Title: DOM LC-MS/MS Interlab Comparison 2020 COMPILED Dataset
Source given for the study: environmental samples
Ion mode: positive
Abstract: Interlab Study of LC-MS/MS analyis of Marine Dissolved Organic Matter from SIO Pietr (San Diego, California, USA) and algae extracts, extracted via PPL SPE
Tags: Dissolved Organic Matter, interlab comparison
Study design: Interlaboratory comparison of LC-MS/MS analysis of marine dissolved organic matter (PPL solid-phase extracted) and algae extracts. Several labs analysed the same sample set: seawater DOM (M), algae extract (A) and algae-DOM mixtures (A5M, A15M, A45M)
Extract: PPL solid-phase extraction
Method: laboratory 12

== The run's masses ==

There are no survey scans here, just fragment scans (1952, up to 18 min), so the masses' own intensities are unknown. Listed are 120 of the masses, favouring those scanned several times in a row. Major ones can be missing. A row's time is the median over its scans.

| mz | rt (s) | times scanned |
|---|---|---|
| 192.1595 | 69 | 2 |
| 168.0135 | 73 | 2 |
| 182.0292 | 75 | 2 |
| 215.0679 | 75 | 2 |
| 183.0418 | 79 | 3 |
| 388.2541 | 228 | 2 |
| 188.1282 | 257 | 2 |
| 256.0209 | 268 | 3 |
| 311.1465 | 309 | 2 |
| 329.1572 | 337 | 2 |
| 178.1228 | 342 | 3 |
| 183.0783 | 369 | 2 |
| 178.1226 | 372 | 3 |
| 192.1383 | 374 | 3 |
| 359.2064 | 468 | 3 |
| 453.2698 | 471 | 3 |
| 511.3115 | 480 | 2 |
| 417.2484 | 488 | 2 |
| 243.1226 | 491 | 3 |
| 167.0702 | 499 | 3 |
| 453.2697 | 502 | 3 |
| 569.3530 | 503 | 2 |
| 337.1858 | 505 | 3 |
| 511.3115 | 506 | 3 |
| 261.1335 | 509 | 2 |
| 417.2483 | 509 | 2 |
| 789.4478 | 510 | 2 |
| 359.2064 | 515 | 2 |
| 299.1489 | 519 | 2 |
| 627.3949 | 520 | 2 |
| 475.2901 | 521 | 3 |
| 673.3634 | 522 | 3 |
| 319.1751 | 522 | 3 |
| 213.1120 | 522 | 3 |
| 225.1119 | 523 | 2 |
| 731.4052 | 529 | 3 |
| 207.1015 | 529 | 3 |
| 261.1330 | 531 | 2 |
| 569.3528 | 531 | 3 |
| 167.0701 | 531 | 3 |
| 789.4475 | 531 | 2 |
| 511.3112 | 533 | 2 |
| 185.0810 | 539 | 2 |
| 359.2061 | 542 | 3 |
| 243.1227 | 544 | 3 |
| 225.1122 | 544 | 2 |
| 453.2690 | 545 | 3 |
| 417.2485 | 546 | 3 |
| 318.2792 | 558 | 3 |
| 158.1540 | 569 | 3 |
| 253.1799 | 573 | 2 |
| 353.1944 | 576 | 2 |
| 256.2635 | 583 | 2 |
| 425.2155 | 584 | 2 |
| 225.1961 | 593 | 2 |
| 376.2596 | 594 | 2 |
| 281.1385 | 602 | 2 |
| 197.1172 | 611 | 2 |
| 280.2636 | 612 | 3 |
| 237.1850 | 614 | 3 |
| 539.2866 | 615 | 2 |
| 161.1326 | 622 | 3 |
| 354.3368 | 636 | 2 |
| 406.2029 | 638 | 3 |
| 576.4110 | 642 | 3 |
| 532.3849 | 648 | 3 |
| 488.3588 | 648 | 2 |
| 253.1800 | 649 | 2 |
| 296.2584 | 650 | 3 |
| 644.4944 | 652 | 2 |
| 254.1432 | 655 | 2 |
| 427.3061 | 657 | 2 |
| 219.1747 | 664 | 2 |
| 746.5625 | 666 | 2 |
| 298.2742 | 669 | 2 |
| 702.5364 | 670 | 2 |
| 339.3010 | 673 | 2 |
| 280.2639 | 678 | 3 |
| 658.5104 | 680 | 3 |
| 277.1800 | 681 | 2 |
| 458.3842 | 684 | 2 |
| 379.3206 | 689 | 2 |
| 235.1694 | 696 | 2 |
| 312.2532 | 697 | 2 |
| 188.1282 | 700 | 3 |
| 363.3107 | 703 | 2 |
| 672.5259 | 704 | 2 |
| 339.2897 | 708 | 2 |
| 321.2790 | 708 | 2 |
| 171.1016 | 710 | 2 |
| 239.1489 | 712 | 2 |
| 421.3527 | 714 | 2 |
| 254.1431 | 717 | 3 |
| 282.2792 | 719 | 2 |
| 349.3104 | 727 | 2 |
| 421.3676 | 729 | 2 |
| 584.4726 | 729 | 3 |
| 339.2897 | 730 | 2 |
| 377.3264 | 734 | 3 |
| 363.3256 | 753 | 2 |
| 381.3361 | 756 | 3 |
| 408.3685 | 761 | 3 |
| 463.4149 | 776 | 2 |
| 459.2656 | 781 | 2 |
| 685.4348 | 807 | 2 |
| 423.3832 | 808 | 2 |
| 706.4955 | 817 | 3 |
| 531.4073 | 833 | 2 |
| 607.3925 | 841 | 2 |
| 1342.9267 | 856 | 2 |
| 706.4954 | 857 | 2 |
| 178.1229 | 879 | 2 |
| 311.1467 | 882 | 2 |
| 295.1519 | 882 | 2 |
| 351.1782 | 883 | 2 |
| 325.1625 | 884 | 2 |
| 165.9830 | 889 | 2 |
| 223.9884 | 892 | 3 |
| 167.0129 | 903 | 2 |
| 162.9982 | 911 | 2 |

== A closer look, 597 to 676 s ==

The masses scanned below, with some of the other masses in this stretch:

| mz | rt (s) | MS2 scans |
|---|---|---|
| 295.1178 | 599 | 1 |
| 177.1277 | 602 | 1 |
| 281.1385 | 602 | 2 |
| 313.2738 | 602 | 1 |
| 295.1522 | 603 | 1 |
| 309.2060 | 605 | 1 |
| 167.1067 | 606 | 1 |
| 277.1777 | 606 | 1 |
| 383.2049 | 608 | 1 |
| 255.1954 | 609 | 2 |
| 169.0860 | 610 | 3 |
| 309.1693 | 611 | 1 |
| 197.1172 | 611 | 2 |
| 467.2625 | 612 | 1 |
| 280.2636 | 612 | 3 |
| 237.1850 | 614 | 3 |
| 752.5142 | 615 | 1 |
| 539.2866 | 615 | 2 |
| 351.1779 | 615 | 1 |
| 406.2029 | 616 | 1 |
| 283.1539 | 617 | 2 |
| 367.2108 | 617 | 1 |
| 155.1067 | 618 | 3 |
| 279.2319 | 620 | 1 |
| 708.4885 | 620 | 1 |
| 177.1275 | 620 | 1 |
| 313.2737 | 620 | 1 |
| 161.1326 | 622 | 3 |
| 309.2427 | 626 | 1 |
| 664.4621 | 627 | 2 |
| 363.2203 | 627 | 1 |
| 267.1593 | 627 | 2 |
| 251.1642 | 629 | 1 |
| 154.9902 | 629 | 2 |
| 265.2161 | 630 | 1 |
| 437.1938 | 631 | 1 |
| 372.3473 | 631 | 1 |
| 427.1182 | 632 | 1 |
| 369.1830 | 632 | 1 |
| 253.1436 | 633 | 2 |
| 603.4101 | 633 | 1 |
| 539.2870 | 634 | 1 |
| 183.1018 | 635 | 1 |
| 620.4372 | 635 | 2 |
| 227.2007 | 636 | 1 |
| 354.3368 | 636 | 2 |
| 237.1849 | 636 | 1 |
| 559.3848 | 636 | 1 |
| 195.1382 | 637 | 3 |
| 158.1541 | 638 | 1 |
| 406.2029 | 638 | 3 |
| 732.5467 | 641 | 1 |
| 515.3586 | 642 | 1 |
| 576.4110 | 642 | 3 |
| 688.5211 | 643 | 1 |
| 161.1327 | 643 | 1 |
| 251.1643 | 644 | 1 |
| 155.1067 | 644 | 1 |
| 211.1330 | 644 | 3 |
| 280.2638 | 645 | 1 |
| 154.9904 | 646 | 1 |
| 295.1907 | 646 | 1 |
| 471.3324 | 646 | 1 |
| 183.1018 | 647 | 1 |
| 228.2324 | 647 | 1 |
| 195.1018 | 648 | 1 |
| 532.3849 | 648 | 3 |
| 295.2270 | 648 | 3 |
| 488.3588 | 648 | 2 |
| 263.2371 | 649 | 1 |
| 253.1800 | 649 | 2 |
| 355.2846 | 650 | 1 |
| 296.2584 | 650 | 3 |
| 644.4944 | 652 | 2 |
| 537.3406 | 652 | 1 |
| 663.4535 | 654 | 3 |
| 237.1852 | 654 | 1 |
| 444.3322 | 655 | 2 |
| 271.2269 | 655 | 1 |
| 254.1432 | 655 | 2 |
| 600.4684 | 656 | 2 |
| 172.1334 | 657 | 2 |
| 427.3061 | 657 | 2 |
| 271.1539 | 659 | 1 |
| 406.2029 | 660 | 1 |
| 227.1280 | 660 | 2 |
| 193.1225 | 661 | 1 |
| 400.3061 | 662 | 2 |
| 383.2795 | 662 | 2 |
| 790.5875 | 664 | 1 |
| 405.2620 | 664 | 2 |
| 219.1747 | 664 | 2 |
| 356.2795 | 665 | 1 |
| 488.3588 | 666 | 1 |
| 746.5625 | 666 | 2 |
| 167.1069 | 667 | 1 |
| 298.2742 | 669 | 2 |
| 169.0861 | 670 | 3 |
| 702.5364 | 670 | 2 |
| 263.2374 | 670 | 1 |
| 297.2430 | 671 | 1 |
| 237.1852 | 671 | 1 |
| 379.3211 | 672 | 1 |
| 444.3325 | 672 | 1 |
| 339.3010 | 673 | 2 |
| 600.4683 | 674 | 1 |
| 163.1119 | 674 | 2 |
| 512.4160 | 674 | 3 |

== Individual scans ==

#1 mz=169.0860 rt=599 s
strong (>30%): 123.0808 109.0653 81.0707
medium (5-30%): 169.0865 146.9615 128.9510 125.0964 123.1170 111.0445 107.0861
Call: Mass differences fit C2H4O2 to 109.0653. Ion C9H13O3+, likely [M+H]+ of C9H12O3; structure open.
Chance of each structure for C9H12O3 [M+H]+:
3-methyl-2-(3-oxobutyl)-2H-furan-5-one, CC(=O)CCC1OC(=O)C=C1C 13%
3,5-dimethyl-5-(2-oxopropyl)furan-2-one, CC(=O)CC1(C)C=C(C)C(=O)O1 13%
CC(=O)CCC1=C(C)COC1=O (in silico) 5%
none of these 69%

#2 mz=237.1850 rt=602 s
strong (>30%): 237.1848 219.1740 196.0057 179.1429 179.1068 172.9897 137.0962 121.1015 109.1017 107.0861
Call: Ion formula C15H25O2+; adduct and structure open.

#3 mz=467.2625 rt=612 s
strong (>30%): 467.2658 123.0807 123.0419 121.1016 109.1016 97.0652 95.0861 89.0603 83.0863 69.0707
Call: By mass alone: 89.0603 C4H9O2+, 83.0863 C6H11+, 69.0707 C5H9+. Possible markers: 89.0603 (polyethylene glycol unit). Formula candidates: C20H39N2O10+ 0.08. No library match.

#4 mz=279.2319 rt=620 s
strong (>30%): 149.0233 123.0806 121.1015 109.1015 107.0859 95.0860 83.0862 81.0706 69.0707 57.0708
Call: Best ion formula, uncertain: C18H31O2+.

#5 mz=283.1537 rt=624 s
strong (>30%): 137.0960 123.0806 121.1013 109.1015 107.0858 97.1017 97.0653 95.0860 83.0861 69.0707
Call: Ion C15H23O5+, likely [M+H]+ of C15H22O5; structure open.

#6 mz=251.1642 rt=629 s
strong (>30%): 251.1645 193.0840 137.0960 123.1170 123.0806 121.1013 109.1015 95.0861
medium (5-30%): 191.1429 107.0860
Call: Mass differences fit C2H4O2 to 191.1429. Ion C15H23O3+, likely [M+H]+ of C15H22O3; structure open.

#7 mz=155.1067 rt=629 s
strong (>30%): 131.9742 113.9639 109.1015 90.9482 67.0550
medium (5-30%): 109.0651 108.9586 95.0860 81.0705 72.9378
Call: Mass differences fit CH2O2 to 109.1015, C2H6O to 109.0651, C2H4O2 to 95.0860. Ion C9H15O2+, likely [M+H]+ of C9H14O2; structure open.

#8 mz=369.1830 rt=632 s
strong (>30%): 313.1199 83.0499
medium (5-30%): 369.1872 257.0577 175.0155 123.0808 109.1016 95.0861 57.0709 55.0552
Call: Mass differences fit C4H8 to 313.1199. By mass alone: 57.0709 C4H9+, 55.0552 C4H7+. Formula candidates: C19H30O5P+ 0.26. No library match.

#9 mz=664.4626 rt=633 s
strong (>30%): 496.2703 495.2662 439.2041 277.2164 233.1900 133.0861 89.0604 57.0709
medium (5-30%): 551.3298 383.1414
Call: Best ion formula, uncertain: C34H66NO11+.

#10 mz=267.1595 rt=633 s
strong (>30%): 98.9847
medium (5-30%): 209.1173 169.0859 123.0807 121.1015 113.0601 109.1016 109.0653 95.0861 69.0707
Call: Ion formula C15H23O4+; adduct and structure open. Some main peaks are unassigned, so the spectrum may be mixed.

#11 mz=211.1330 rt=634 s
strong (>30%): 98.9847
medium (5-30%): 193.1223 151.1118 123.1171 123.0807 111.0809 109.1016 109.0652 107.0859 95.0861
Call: Mass differences fit C2H4O2 to 151.1118. Ion C12H19O3+, likely [M+H]+ of C12H18O3; structure open. Some main peaks are unassigned, so the spectrum may be mixed.

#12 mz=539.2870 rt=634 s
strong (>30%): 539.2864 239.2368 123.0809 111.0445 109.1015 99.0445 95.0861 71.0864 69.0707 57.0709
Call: Best ion formula, uncertain: C25H47O10S+. Another ion of the same compound would help confirm this.

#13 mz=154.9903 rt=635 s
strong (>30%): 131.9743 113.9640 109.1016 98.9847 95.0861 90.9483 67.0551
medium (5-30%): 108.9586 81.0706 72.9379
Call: Likely iron adduct ion: FeC4H7N2O+.

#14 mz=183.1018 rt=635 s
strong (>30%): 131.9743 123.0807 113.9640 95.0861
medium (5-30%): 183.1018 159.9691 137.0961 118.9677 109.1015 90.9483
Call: Mass differences fit C2H2O3 to 109.1015. Ion C10H15O3+, likely [M+H]+ of C10H14O3; structure open. Some main peaks are unassigned, so the spectrum may be mixed.

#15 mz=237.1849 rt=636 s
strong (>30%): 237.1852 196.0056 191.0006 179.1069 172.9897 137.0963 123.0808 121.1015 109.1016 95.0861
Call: Ion C15H25O2+, likely [M+H]+ of C15H24O2; structure open.

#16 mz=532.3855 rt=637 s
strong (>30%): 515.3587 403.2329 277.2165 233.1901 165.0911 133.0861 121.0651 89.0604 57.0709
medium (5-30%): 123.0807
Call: Mass differences fit NH3 to 515.3587. [M+NH4]+ of C28H50O8, probably CC(C)(C)CC(C)(C)c1ccc(OCCOCCOCCOCCOCCOCCOCCO)cc1.
Chance of each structure for C28H50O8 [M+NH4]+:
CC(C)(C)CC(C)(C)c1ccc(OCCOCCOCCOCCOCCOCCOCCO)cc1 74%
none of these 26%

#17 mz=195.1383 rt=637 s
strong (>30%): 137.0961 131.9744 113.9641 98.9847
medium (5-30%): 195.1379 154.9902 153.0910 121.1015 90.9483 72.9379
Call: Mass differences fit C3H6 to 153.0910. Ion C12H19O2+, likely [M+H]+ of C12H18O2; structure open. Some main peaks are unassigned, so the spectrum may be mixed.

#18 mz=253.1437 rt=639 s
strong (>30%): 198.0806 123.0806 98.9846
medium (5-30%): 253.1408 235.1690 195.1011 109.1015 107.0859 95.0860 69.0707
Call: Mass differences fit C6H10O4 to 107.0859. Ion C14H21O4+, likely [M+H]+ of C14H20O4; structure open.

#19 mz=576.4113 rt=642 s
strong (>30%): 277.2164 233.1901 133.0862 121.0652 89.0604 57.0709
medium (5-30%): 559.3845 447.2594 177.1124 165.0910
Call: Mass differences fit NH3 to 559.3845. [M+NH4]+ of C30H54O9; best candidate, uncertain: Anapoe-X-114, CC(C)(C)CC(C)(C)c1ccc(OCCOCCOCCOCCOCCOCCOCCOCCO)cc1.
Chance of each structure for C30H54O9 [M+NH4]+:
Anapoe-X-114, CC(C)(C)CC(C)(C)c1ccc(OCCOCCOCCOCCOCCOCCOCCOCCO)cc1 53%
CCCCCCCCc1ccc(OCCOCCOCCOCCOCCOCCOCCOCCO)cc1 11%
none of these 36%

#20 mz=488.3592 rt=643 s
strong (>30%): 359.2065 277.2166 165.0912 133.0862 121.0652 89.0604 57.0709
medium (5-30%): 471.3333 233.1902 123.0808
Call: Mass differences fit NH3 to 471.3333. [M+NH4]+ of C26H46O7, probably CC(C)(C)CC(C)(C)c1ccc(OCCOCCOCCOCCOCCOCCO)cc1.
Chance of each structure for C26H46O7 [M+NH4]+:
CC(C)(C)CC(C)(C)c1ccc(OCCOCCOCCOCCOCCOCCO)cc1 75%
none of these 25%

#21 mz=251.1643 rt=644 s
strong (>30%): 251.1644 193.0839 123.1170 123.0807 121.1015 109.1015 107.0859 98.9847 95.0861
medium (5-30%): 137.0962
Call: Ion C15H23O3+, likely [M+H]+ of C15H22O3; structure open.

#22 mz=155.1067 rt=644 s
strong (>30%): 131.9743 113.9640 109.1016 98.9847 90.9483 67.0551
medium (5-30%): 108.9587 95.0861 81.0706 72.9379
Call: Mass differences fit CH2O2 to 109.1016, C2H4O2 to 95.0861. Ion C9H15O2+, likely [M+H]+ of C9H14O2; structure open.

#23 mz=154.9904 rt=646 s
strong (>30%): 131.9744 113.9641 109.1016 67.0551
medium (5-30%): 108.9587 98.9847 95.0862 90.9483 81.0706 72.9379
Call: Likely iron adduct ion: FeC4H7N2O+.

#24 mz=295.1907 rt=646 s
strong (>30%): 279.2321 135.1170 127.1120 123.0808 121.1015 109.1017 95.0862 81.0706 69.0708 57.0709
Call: Ion C17H27O4+, likely [M+H]+ of C17H26O4; structure open.
Chance of each structure for C17H26O4 [M+H]+:
Embelin, CCCCCCCCCCCC1=C(O)C(=O)C=C(O)C1=O 12%
Agglomerin C, C=C1OC(=O)C(C(=O)CCCCCCCCCCC)=C1O 4%
none of these 84%

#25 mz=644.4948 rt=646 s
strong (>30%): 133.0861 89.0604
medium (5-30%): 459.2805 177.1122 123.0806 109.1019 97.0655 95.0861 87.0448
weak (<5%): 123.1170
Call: Ion C32H70NO11+, likely [M+NH4]+ of C32H66O11; structure open.
Chance of each structure for C32H66O11 [M+NH4]+:
CCCCCCCCCCCCOCCOCCOCCOCCOCCOCCOCCOCCOCCOCCO 37%
CC(C)CC(C)CC(CC(C)C)OCCOCCOCCOCCOCCOCCOCCOCCOCCOCCO 6%
CCCCCCCCCCC(C)OCCOCCOCCOCCOCCOCCOCCOCCOCCOCCO (in silico) 4%
none of these 53%

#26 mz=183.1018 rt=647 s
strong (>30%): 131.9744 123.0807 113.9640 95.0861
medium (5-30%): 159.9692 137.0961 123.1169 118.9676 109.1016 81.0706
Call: Mass differences fit C2H2O3 to 109.1016. Ion C10H15O3+, likely [M+H]+ of C10H14O3; structure open.

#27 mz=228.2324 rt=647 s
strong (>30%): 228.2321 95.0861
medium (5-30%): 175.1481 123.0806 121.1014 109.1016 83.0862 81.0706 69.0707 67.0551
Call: Best ion formula, uncertain: C14H30NO+.
Chance of each structure for C14H29NO [M+H]+:
Tetradecanamide, CCCCCCCCCCCCCC(N)=O 10%
none of these 90%

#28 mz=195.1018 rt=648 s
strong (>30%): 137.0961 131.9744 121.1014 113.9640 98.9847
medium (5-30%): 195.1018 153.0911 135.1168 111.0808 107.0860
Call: Mass differences fit C2H2O to 153.0911. Ion C11H15O3+, likely [M+H]+ of C11H14O3; structure open.

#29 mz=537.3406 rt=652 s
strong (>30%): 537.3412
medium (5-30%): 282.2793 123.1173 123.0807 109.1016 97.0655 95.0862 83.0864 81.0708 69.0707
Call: This mass peaks at the same time as that of scan 16, and the two masses fit one molecule, C28H50O8, as [M+NH4]+ there and [M+Na]+ here. So this ion is probably C28H50NaO8+.

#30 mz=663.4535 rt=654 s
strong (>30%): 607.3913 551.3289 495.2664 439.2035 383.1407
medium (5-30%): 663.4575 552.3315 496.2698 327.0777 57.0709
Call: [M+H]+, C42H63O4P, CC(C)(C)c1ccc(OP(=O)(Oc2ccc(C(C)(C)C)cc2C(C)(C)C)Oc2ccc(C(C)(C)C)cc2C(C)(C)C)c(C(C)(C)C)c1, Tris(2,4-di-tert-butylphenyl)phosphate [level 2] No standard was run, so an isomer is possible.

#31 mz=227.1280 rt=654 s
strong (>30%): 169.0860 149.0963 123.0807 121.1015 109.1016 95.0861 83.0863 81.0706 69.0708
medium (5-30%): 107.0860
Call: Ion formula C12H19O4+; adduct and structure open.

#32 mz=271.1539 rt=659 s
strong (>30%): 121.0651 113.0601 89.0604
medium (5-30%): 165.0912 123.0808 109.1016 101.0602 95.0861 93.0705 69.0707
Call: Ion formula C14H23O5+; adduct and structure open. May be an in-source fragment.

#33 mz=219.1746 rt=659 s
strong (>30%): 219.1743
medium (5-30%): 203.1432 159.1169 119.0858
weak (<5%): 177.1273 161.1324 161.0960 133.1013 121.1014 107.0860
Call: Ion formula C15H23O+; adduct and structure open.

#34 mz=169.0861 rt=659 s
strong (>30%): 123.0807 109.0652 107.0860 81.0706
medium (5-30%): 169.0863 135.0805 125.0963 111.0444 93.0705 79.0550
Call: Ion formula C9H13O3+; adduct and structure open.

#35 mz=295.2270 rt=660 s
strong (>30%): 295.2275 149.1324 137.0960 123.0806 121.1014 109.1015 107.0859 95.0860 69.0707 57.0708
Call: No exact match. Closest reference: FA 18:4;O ([M+H]+ 293.2111), shifted by +2.0157 (+H2). (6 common, 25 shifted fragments) That gives C18H30O3 ([M+H]+). The scaffold is a hypothesis.

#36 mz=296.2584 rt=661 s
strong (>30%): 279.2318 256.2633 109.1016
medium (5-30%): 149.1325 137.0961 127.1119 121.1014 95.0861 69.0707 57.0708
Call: Ion formula C18H34NO2+; adduct and structure open.

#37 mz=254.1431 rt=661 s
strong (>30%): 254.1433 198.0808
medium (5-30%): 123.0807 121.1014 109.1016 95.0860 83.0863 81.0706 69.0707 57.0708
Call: C11H19N5S, seen as [M+H]+; assigned to Irgarol, CSc1nc(NC2CC2)nc(NC(C)(C)C)n1.
Chance of each structure for C11H19N5S [M+H]+:
Irgarol, CSc1nc(NC2CC2)nc(NC(C)(C)C)n1 100%
none of these 0%

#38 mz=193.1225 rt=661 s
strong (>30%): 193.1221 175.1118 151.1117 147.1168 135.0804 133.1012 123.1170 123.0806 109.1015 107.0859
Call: Ion formula C12H17O2+; adduct and structure open.

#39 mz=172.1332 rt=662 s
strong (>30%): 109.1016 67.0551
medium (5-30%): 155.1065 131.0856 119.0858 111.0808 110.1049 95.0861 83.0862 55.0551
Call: Ion formula C9H18NO2+; adduct and structure open.

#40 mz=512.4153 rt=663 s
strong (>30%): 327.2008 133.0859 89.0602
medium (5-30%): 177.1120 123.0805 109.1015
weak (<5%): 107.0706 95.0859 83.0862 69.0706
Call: Ion C26H58NO8+, likely [M+NH4]+ of C26H54O8; structure open.

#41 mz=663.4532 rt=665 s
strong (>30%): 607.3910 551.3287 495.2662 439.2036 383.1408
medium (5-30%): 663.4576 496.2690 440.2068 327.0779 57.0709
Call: Tris(2,4-di-tert-butylphenyl)phosphate, C42H63O4P, [M+H]+, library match (level 2). SMILES CC(C)(C)c1ccc(OP(=O)(Oc2ccc(C(C)(C)C)cc2C(C)(C)C)Oc2ccc(C(C)(C)C)cc2C(C)(C)C)c(C(C)(C)C)c1

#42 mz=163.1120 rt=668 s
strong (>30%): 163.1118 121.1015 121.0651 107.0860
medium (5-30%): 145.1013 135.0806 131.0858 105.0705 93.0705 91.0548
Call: Ion formula C11H15O+; adduct and structure open.

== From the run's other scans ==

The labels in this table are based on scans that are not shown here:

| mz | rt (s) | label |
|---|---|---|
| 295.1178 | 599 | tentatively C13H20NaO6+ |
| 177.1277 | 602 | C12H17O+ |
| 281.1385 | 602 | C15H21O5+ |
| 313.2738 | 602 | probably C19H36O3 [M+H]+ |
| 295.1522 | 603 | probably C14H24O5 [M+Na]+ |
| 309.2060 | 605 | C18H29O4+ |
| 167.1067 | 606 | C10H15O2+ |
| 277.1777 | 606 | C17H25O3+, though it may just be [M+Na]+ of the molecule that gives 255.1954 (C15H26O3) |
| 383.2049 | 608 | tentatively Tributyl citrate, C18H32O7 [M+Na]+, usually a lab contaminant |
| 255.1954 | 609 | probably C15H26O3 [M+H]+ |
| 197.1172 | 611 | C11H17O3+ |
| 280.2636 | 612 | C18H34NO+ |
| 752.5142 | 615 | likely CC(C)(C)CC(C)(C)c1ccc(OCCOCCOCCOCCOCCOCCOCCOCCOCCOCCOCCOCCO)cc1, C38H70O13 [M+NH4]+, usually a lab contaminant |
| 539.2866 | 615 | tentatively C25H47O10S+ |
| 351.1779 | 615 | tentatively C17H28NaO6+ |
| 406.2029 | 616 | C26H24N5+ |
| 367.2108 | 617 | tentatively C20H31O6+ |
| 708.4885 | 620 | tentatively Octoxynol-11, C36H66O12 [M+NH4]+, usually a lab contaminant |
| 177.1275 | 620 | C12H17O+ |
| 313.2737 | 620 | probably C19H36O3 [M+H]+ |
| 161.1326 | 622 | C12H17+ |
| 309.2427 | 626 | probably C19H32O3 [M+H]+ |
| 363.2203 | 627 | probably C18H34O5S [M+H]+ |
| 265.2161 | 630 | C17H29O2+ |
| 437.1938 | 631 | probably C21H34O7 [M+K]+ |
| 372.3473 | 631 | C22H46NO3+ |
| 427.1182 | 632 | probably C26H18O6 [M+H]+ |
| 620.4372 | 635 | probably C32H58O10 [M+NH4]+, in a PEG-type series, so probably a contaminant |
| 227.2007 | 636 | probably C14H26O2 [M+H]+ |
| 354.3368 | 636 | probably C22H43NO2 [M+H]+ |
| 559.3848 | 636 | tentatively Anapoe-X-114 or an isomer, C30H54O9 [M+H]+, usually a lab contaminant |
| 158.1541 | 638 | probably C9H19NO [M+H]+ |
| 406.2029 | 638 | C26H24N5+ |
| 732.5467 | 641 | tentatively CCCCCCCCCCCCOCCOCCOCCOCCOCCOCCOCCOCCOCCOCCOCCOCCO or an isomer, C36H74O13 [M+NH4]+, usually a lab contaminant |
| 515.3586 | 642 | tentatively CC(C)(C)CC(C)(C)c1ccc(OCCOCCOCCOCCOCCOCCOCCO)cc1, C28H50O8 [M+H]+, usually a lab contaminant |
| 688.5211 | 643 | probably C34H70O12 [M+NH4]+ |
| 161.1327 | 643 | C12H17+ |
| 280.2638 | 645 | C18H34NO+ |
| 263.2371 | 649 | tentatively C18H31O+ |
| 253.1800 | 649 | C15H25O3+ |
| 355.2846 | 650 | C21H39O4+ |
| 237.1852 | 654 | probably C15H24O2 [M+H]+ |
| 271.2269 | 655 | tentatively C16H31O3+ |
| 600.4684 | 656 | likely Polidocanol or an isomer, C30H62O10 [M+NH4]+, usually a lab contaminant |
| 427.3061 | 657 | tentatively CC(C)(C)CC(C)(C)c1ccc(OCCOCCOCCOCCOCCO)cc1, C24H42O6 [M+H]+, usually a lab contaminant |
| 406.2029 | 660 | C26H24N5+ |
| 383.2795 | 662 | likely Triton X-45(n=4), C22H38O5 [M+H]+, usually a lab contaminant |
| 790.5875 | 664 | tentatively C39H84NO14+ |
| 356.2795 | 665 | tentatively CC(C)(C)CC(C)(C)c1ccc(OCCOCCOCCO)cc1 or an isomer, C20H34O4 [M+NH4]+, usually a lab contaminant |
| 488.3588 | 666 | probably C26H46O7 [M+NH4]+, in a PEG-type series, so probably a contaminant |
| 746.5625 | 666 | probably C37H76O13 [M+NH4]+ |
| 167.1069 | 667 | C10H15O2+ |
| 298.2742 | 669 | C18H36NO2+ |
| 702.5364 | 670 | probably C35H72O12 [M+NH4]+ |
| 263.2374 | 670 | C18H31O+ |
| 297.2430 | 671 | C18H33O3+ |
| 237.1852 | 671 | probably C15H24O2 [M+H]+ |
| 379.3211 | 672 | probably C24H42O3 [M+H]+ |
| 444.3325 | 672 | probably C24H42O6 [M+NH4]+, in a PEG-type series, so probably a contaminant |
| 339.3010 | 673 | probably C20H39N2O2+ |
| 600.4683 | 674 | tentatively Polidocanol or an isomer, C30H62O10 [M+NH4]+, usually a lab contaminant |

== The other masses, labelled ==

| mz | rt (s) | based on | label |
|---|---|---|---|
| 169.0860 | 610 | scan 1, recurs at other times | probably C9H12O3 [M+H]+ (perhaps background, or a peak's tail) |
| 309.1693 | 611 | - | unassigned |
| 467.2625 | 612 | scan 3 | unassigned |
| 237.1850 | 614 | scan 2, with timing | probably [M+H-H2O]+ of the molecule that gives 255.1954 (C15H26O3) |
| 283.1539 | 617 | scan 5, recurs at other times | probably C15H22O5 [M+H]+ (perhaps background, or a peak's tail) |
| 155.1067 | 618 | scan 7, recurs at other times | probably C9H14O2 [M+H]+ (perhaps background, or a peak's tail) |
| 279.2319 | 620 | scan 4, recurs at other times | tentatively C18H31O2+ (perhaps background, or a peak's tail) |
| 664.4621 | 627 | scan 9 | tentatively C34H66NO11+, in a PEG-type series, so probably a contaminant |
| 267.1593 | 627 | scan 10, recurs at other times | probably C15H23O4+ (the spectrum may be mixed) (perhaps background, or a peak's tail) |
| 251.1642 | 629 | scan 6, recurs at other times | probably C15H22O3 [M+H]+ (perhaps background, or a peak's tail) |
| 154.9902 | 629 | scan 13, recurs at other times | probably an iron adduct ion (perhaps background, or a peak's tail) |
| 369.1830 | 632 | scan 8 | unassigned |
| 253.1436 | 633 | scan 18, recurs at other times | probably C14H20O4 [M+H]+ (perhaps background, or a peak's tail) |
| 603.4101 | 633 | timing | probably [M+H]+ of the molecule that gives 620.4372 (C32H58O10), in a PEG-type series, so probably a contaminant |
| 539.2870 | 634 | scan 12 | tentatively C25H47O10S+ |
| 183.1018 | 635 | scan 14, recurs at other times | probably C10H14O3 [M+H]+ (the spectrum may be mixed) (perhaps background, or a peak's tail) |
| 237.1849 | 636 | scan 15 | probably C15H24O2 [M+H]+ |
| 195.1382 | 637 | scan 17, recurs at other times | probably C12H18O2 [M+H]+ (the spectrum may be mixed) (perhaps background, or a peak's tail) |
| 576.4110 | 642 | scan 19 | tentatively Anapoe-X-114, C30H54O9 [M+NH4]+, usually a lab contaminant |
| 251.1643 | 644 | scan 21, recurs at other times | probably C15H22O3 [M+H]+ (perhaps background, or a peak's tail) |
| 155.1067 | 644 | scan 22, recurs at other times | probably C9H14O2 [M+H]+ (perhaps background, or a peak's tail) |
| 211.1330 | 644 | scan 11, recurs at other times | probably C12H18O3 [M+H]+ (the spectrum may be mixed) (perhaps background, or a peak's tail) |
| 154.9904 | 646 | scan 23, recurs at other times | probably an iron adduct ion (perhaps background, or a peak's tail) |
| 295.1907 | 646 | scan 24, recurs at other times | probably C17H26O4 [M+H]+ (perhaps background, or a peak's tail) |
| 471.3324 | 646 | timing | probably [M+H]+ of the molecule that gives 488.3588 (C26H46O7), usually a lab contaminant |
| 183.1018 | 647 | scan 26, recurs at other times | probably C10H14O3 [M+H]+ (perhaps background, or a peak's tail) |
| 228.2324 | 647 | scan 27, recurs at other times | tentatively C14H30NO+ (perhaps background, or a peak's tail) |
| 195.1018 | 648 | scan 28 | probably C11H14O3 [M+H]+ |
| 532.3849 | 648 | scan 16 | likely CC(C)(C)CC(C)(C)c1ccc(OCCOCCOCCOCCOCCOCCOCCO)cc1, C28H50O8 [M+NH4]+, usually a lab contaminant |
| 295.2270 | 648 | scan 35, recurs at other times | probably C18H30O3 [M+H]+ (perhaps background, or a peak's tail) |
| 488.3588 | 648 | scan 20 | likely CC(C)(C)CC(C)(C)c1ccc(OCCOCCOCCOCCOCCOCCO)cc1, C26H46O7 [M+NH4]+, usually a lab contaminant |
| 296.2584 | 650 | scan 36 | C18H34NO2+ |
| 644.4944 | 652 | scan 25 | probably C32H66O11 [M+NH4]+ |
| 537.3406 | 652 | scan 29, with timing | probably [M+Na]+ of the molecule that gives 532.3849 (C28H50O8), usually a lab contaminant |
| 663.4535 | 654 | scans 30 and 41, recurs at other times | putatively Tris(2,4-di-tert-butylphenyl)phosphate, C42H63O4P [M+H]+, usually a lab contaminant (perhaps background, or a peak's tail) |
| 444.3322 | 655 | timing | probably [M+NH4]+ of the molecule that gives 427.3061 (tentatively CC(C)(C)CC(C)(C)c1ccc(OCCOCCOCCOCCOCCO)cc1), usually a lab contaminant |
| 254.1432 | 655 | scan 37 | Irgarol, C11H19N5S [M+H]+ |
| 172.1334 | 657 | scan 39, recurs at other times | C9H18NO2+ (perhaps background, or a peak's tail) |
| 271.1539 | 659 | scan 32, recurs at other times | C14H23O5+ (perhaps background, or a peak's tail) |
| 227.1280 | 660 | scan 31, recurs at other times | C12H19O4+ (perhaps background, or a peak's tail) |
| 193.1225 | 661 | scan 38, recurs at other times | C12H17O2+ (perhaps background, or a peak's tail) |
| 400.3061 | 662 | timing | probably [M+NH4]+ of the molecule that gives 383.2795 (likely Triton X-45(n=4)), usually a lab contaminant |
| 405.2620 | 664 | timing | probably [M+Na]+ of the molecule that gives 383.2795 (likely Triton X-45(n=4)), usually a lab contaminant |
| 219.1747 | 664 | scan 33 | C15H23O+ |
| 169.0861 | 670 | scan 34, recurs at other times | C9H13O3+ (perhaps background, or a peak's tail) |
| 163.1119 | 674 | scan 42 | C11H15O+ |
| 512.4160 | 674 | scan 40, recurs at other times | probably C26H54O8 [M+NH4]+ (perhaps background, or a peak's tail) |

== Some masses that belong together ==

- At 609 s, 2 masses probably come from one molecule, C15H26O3: 255.1954 [M+H]+ and 237.1850 [M+H-H2O]+.
- At 635 s, 2 masses probably come from one molecule, C32H58O10, in a PEG-type series, so probably a contaminant: 620.4372 [M+NH4]+ and 603.4101 [M+H]+.
- At 648 s, 2 masses probably come from one molecule, likely CC(C)(C)CC(C)(C)c1ccc(OCCOCCOCCOCCOCCOCCOCCO)cc1 (C28H50O8), usually a lab contaminant: 532.3849 [M+NH4]+ and 537.3406 [M+Na]+.
- At 648 s, 2 masses probably come from one molecule, likely CC(C)(C)CC(C)(C)c1ccc(OCCOCCOCCOCCOCCOCCO)cc1 (C26H46O7), usually a lab contaminant: 488.3588 [M+NH4]+ and 471.3324 [M+H]+.
- At 657 s, 2 masses probably come from one molecule, tentatively CC(C)(C)CC(C)(C)c1ccc(OCCOCCOCCOCCOCCO)cc1 (C24H42O6), usually a lab contaminant: 427.3061 [M+H]+ and 444.3322 [M+NH4]+.
- At 662 s, 3 masses probably come from one molecule, likely Triton X-45(n=4) (C22H38O5), usually a lab contaminant: 383.2795 [M+H]+, 405.2620 [M+Na]+ and 400.3061 [M+NH4]+.